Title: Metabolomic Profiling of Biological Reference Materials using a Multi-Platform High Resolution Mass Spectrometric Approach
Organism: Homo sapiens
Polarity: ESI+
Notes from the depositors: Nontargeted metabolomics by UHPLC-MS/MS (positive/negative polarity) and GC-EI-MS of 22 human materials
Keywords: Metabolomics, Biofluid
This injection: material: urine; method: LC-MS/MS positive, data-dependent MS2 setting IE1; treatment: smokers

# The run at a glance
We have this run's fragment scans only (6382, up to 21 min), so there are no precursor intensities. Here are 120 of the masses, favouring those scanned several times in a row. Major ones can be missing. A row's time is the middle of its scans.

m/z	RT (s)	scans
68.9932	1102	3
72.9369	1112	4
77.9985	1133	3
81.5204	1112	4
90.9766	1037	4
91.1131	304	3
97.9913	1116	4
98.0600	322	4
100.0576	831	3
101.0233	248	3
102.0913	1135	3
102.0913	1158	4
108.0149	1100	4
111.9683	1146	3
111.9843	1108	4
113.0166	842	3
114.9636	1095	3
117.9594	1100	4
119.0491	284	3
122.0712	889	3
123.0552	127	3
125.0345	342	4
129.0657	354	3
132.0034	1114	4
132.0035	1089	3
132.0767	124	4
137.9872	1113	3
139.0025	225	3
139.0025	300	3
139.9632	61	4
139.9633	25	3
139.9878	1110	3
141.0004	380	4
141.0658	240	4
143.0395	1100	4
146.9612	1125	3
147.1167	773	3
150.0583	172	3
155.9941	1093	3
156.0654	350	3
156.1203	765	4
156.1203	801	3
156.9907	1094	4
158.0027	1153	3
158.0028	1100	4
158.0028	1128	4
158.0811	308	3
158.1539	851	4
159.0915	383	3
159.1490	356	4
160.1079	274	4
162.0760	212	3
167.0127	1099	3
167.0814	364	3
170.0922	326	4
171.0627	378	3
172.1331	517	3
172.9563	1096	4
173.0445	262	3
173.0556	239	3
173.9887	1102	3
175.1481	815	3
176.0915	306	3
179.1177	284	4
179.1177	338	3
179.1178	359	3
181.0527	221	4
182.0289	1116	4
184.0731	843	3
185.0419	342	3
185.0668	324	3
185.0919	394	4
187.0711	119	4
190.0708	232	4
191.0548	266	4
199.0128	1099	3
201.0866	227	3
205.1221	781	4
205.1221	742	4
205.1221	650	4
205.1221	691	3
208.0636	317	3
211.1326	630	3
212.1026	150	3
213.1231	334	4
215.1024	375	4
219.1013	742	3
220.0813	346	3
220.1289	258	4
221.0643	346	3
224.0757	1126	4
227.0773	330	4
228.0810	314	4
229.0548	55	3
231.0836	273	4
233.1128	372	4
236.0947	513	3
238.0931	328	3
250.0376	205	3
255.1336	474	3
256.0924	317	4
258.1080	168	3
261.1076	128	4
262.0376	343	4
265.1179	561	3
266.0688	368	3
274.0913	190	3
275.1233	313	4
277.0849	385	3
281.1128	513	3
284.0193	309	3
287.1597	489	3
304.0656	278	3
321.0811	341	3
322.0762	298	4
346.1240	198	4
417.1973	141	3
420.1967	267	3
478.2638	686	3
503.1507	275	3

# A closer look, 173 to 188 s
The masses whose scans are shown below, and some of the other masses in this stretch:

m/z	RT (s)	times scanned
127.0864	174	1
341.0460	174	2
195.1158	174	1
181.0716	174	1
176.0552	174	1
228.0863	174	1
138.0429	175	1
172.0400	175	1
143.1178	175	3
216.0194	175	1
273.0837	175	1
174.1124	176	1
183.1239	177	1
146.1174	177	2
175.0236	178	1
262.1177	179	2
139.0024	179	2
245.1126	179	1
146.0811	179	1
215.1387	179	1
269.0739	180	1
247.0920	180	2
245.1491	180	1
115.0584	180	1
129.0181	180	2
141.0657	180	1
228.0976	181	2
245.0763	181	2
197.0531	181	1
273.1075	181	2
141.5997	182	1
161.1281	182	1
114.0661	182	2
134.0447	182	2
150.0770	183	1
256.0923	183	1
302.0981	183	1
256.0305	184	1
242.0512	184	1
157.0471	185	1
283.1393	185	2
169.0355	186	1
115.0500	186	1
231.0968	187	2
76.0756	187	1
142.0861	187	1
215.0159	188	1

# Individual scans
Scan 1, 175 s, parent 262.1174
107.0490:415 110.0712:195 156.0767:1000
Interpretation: C13H16N3O3+; most likely C13H15N3O3 as [M+H]+. No structure assigned. (p = 0.99). Class: Carboxylic acids and derivatives.
Assigned peaks: 156.0767 C6H10N3O2+; 110.0712 C5H8N3+; 107.0490 C7H7O+

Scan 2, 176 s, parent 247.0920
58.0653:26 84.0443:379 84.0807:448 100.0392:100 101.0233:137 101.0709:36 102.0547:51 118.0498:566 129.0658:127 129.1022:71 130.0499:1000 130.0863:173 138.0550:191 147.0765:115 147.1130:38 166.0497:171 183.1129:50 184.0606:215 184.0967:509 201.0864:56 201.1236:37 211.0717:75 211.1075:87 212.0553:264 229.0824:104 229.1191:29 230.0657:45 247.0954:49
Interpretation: C9H15N2O6+; most likely C9H14N2O6 as [M+H]+. No structure assigned. (p = 1.00). Class: Carboxylic acids and derivatives.
Chance of each structure for C9H14N2O6 [M+H]+: succinylglutamine, NC(=O)CCC(NC(=O)CCC(=O)O)C(=O)O 0.43; 2-[(4-amino-4-oxobutanoyl)amino]pentanedioic acid, NC(=O)CCC(=O)NC(CCC(=O)O)C(=O)O 0.08; something else 0.49
Assigned peaks: 230.0657 C9H12NO6+; 229.0824 C9H13N2O5+; 212.0553 C9H10NO5+; 211.0717 C9H11N2O4+; 201.0864 C8H13N2O4+; 184.0606 C8H10NO4+; 166.0497 C8H8NO3+; 147.0765 C5H11N2O3+; 138.0550 C7H8NO2+; 130.0863 C6H12NO2+; 130.0499 C5H8NO3+; 129.1022 C6H13N2O+; 129.0658 C5H9N2O2+; 118.0498 C4H8NO3+; 102.0547 C4H8NO2+; 101.0233 C4H5O3+; 100.0392 C4H6NO2+; 84.0807 C5H10N+; 84.0443 C4H6NO+

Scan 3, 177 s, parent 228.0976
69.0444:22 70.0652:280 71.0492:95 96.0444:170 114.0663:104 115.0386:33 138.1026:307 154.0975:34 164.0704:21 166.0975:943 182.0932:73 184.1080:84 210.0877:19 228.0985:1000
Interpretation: C9H14N3O4+; most likely C9H13N3O4 as [M+H]+. No structure assigned. (p = 0.76).
Assigned peaks: 228.0985 C9H14N3O4+ precursor; 184.1080 C8H14N3O2+; 182.0932 C8H12N3O2+; 166.0975 C8H12N3O+; 138.1026 C7H12N3+; 114.0663 C4H8N3O+; 96.0444 C5H6NO+; 71.0492 C4H7O+; 70.0652 C4H8N+

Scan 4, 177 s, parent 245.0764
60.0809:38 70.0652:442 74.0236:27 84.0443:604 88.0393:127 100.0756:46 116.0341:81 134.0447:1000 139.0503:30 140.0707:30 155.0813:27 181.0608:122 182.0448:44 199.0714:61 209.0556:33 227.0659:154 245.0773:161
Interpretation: Tentatively PyroGlu-Asp, O=C(O)CC(NC(=O)C1CCC(=O)N1)C(=O)O or a related isomer (C9H12N2O6, [M+H]+). (p = 0.65).
Assigned peaks: 245.0773 C9H13N2O6+ precursor; 227.0659 C9H11N2O5+; 199.0714 C8H11N2O4+; 182.0448 C8H8NO4+; 181.0608 C8H9N2O3+; 134.0447 C4H8NO4+; 116.0341 C4H6NO3+; 100.0756 C5H10NO+; 88.0393 C3H6NO2+; 84.0443 C4H6NO+; 70.0652 C4H8N+

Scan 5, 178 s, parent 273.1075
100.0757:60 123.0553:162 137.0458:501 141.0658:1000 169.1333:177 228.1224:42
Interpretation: C11H17N2O6+; most likely C11H16N2O6 as [M+H]+. No structure assigned. (p = 0.94).
Assigned peaks: 141.0658 C6H9N2O2+; 123.0553 C6H7N2O+; 100.0757 C5H10NO+

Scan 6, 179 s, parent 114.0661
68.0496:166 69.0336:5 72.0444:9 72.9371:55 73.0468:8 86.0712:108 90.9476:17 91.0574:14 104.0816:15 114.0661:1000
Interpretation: Ion formula probably C4H8N3O+.

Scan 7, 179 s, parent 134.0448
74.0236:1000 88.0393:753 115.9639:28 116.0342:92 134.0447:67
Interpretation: Composition C4H8NO4+; not identified further. (p = 1.00). Class: Carboxylic acids and derivatives.
Assigned peaks: 134.0447 C4H8NO4+ precursor; 116.0342 C4H6NO3+; 88.0393 C3H6NO2+; 74.0236 C2H4NO2+

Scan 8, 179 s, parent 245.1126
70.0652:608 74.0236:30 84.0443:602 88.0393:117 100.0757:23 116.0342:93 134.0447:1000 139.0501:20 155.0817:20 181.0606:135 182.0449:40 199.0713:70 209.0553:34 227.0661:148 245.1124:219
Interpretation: C10H17N2O5+; most likely C10H16N2O5 as [M+H]+. No structure assigned. (p = 0.95). Class: Carboxylic acids and derivatives.
Chance of each structure for C10H16N2O5 [M+H]+: Prolylglutamic acid, O=C(O)CCC(NC(=O)C1CCCN1)C(=O)O 0.53; something else 0.47
Assigned peaks: 245.1124 C10H17N2O5+ precursor; 199.0713 C8H11N2O4+; 181.0606 C8H9N2O3+; 134.0447 C4H8NO4+; 116.0342 C4H6NO3+; 88.0393 C3H6NO2+; 84.0443 C4H6NO+; 70.0652 C4H8N+

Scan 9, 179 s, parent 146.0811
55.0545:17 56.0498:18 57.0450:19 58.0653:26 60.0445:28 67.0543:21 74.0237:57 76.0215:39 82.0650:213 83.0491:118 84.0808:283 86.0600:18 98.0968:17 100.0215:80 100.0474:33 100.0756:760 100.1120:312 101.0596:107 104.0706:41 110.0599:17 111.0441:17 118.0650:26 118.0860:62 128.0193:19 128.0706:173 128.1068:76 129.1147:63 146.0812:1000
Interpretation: C6H12NO3+; most likely C6H11NO3 as [M+H]+. No structure assigned. (p = 0.82).
Chance of each structure for C6H11NO3 [M+H]+: O=C(O)C1CCC(O)CN1 0.05; 2-amino-3-(hydroxymethyl)pent-3-enoic acid, CC=C(CO)C(N)C(=O)O 0.04; N-butyrylglycine, CCCC(=O)NCC(=O)O 0.03; something else 0.88
Assigned peaks: 146.0812 C6H12NO3+ precursor; 128.0706 C6H10NO2+; 118.0860 C5H12NO2+; 104.0706 C4H10NO2+; 101.0596 C5H9O2+; 100.0756 C5H10NO+; 84.0808 C5H10N+; 83.0491 C5H7O+; 82.0650 C5H8N+; 74.0237 C2H4NO2+

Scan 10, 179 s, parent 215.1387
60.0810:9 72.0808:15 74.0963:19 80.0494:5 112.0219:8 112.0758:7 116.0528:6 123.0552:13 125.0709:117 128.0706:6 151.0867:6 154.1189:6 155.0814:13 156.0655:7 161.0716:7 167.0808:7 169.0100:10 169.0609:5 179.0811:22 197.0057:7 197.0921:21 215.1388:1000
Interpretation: Composition C10H19N2O3+; not identified further. A better scan would help confirm this. (p = 0.96).
Assigned peaks: 215.1388 C10H19N2O3+ precursor; 167.0808 C8H11N2O2+; 156.0655 C7H10NO3+; 155.0814 C7H11N2O2+; 151.0867 C8H11N2O+; 128.0706 C6H10NO2+; 125.0709 C6H9N2O+; 112.0758 C6H10NO+; 80.0494 C5H6N+; 74.0963 C4H12N+; 72.0808 C4H10N+; 60.0810 C3H10N+

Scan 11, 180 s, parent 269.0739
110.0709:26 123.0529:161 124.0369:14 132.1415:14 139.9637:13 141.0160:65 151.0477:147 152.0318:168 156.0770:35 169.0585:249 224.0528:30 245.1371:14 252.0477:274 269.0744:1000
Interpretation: Ion formula probably C9H14N2NaO6+. Another ion of the same compound would help confirm this. (p = 0.68).
Assigned peaks: 269.0744 C9H14N2NaO6+ precursor; 252.0477 C9H11NNaO6+; 224.0528 C8H11NNaO5+; 169.0585 C5H10N2NaO3+; 152.0318 C5H7NNaO3+; 151.0477 C5H8N2NaO2+; 141.0160 C4H6NaO4+; 124.0369 C4H7NNaO2+; 123.0529 C4H8N2NaO+

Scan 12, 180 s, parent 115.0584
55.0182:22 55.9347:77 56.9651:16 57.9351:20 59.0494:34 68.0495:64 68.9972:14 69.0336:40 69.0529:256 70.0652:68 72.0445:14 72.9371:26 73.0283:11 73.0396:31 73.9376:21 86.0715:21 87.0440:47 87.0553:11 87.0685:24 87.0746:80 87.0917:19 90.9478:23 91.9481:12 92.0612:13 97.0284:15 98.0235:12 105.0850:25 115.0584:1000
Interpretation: Ion formula probably C5H8NO2+. What was isolated is the M+1 isotope of that ion.

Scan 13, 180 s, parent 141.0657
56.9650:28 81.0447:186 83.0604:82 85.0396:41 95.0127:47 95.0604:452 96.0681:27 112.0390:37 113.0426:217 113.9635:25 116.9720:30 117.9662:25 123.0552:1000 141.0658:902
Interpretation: Composition C6H9N2O2+; not identified further. (p = 1.00). Class: Azoles.
Assigned peaks: 141.0658 C6H9N2O2+ precursor; 123.0552 C6H7N2O+; 95.0604 C5H7N2+; 95.0127 C5H3O2+; 85.0396 C3H5N2O+; 83.0604 C4H7N2+; 81.0447 C4H5N2+

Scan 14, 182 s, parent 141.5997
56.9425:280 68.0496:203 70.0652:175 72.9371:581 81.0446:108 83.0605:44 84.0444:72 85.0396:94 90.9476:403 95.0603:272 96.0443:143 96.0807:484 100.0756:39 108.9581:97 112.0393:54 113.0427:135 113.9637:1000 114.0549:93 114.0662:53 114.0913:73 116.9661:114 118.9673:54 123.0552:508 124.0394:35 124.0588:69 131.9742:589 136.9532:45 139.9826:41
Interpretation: No annotation.

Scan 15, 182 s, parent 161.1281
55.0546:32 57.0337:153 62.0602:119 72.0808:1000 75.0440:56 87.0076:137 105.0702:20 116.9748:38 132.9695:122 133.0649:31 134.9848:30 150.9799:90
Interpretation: Composition C7H17N2O2+; not identified further. (p = 1.00). Class: Carboxylic acids and derivatives.
Assigned peaks: 75.0440 C3H7O2+; 72.0808 C4H10N+; 62.0602 C2H8NO+; 57.0337 C3H5O+

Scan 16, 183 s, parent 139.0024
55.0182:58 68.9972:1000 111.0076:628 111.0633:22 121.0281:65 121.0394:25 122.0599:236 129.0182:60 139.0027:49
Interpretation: Composition C6H3O4+; not identified further. Another ion of the same compound would help confirm this. (p = 0.98).
Assigned peaks: 139.0027 C6H3O4+ precursor; 111.0076 C5H3O3+; 68.9972 C3HO2+; 55.0182 C3H3O+

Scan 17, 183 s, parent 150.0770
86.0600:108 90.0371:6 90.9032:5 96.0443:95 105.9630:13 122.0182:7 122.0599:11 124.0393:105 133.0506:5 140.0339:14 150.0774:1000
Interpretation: Losses from the precursor: 3 H2O to 96.0443, CH2O2 + H2O to 86.0600. Fragments with one fitting formula: 122.0599 C7H8NO+, 96.0443 C5H6NO+, 86.0600 C4H8NO+.

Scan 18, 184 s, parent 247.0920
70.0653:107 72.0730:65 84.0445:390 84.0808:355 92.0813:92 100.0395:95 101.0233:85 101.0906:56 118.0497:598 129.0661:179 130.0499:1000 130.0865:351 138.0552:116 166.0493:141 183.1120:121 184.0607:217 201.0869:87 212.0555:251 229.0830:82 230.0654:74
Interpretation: C9H15N2O6+; most likely C9H14N2O6 as [M+H]+. No structure assigned. (p = 0.98). Class: Carboxylic acids and derivatives.
Chance of each structure for C9H14N2O6 [M+H]+: succinylglutamine, NC(=O)CCC(NC(=O)CCC(=O)O)C(=O)O 0.43; 2-[(4-amino-4-oxobutanoyl)amino]pentanedioic acid, NC(=O)CCC(=O)NC(CCC(=O)O)C(=O)O 0.08; something else 0.49
Assigned peaks: 230.0654 C9H12NO6+; 212.0555 C9H10NO5+; 201.0869 C8H13N2O4+; 184.0607 C8H10NO4+; 166.0493 C8H8NO3+; 138.0552 C7H8NO2+; 130.0865 C6H12NO2+; 130.0499 C5H8NO3+; 129.0661 C5H9N2O2+; 118.0497 C4H8NO3+; 101.0233 C4H5O3+; 100.0395 C4H6NO2+; 84.0808 C5H10N+; 84.0445 C4H6NO+; 70.0653 C4H8N+

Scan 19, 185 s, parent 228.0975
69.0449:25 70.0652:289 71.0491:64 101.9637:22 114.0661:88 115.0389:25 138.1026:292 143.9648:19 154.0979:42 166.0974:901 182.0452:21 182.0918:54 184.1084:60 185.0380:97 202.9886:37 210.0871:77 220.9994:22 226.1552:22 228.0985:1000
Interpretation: C9H14N3O4+; most likely C9H13N3O4 as [M+H]+. No structure assigned. (p = 0.75).
Assigned peaks: 228.0985 C9H14N3O4+ precursor; 210.0871 C9H12N3O3+; 184.1084 C8H14N3O2+; 182.0918 C8H12N3O2+; 166.0974 C8H12N3O+; 154.0979 C7H12N3O+; 138.1026 C7H12N3+; 114.0661 C4H8N3O+; 71.0491 C4H7O+; 70.0652 C4H8N+

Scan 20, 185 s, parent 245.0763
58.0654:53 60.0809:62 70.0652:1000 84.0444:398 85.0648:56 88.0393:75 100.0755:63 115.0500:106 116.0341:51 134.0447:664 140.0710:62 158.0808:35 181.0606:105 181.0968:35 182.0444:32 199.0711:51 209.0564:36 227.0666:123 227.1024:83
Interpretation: C9H13N2O6+; most likely C9H12N2O6 as [M+H]+. No structure assigned. (p = 0.88).
Chance of each structure: PyroGlu-Asp, O=C(O)CC(NC(=O)C1CCC(=O)N1)C(=O)O as [M+H]+ 0.50; NC(CCC(=O)O)C(=O)NC(CC(=O)O)C(=O)O as [M+H-H2O]+ 0.04; something else 0.46
Assigned peaks: 227.0666 C9H11N2O5+; 199.0711 C8H11N2O4+; 181.0606 C8H9N2O3+; 140.0710 C7H10NO2+; 134.0447 C4H8NO4+; 116.0341 C4H6NO3+; 115.0500 C4H7N2O2+; 100.0755 C5H10NO+; 88.0393 C3H6NO2+; 85.0648 C5H9O+; 84.0444 C4H6NO+; 70.0652 C4H8N+; 60.0809 C3H10N+; 58.0654 C3H8N+

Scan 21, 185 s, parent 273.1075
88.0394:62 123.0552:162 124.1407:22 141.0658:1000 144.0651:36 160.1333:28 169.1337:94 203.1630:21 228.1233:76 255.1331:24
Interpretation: C11H17N2O6+; most likely C11H16N2O6 as [M+H]+. No structure assigned. (p = 0.92).
Assigned peaks: 141.0658 C6H9N2O2+; 123.0552 C6H7N2O+; 88.0394 C3H6NO2+

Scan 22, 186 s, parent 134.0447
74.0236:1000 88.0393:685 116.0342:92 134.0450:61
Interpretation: Composition C4H8NO4+; not identified further. (p = 1.00). Class: Carboxylic acids and derivatives.
Assigned peaks: 134.0450 C4H8NO4+ precursor; 116.0342 C4H6NO3+; 88.0393 C3H6NO2+; 74.0236 C2H4NO2+

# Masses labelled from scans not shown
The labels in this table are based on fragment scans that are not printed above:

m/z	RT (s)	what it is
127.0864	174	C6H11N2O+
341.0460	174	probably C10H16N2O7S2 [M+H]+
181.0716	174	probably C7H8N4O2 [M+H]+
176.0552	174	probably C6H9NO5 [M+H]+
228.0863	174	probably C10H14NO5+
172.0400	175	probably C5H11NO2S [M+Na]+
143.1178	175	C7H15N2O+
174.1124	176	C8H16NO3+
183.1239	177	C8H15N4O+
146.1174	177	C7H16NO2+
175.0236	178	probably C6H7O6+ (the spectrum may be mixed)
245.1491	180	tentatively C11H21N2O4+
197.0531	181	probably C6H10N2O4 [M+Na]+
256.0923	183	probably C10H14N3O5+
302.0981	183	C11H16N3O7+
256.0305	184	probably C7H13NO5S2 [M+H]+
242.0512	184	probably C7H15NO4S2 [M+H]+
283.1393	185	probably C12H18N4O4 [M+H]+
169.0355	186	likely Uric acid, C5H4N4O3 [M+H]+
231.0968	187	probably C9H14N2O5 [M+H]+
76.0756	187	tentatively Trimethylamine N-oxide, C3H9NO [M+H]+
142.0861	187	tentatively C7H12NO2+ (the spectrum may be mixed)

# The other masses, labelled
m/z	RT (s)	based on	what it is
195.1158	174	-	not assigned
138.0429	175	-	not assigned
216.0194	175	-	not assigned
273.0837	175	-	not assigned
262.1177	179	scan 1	probably C13H15N3O3 [M+H]+
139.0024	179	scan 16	probably C6H3O4+
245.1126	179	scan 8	probably C10H16N2O5 [M+H]+
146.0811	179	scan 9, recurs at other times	probably C6H11NO3 [M+H]+ (perhaps background, or a peak's tail)
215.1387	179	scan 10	probably C10H19N2O3+
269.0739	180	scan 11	tentatively C9H14N2NaO6+
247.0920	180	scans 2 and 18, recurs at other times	probably C9H14N2O6 [M+H]+ (perhaps background, or a peak's tail)
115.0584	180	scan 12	perhaps an isotope peak of C5H8NO2+
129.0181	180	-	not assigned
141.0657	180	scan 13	C6H9N2O2+
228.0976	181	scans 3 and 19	probably C9H13N3O4 [M+H]+
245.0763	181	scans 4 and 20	tentatively PyroGlu-Asp or an isomer, C9H12N2O6 [M+H]+
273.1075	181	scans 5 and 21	probably C11H16N2O6 [M+H]+
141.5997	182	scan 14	not assigned
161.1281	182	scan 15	C7H17N2O2+
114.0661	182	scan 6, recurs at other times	tentatively C4H8N3O+ (perhaps background, or a peak's tail)
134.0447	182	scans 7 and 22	C4H8NO4+
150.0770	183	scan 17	not assigned
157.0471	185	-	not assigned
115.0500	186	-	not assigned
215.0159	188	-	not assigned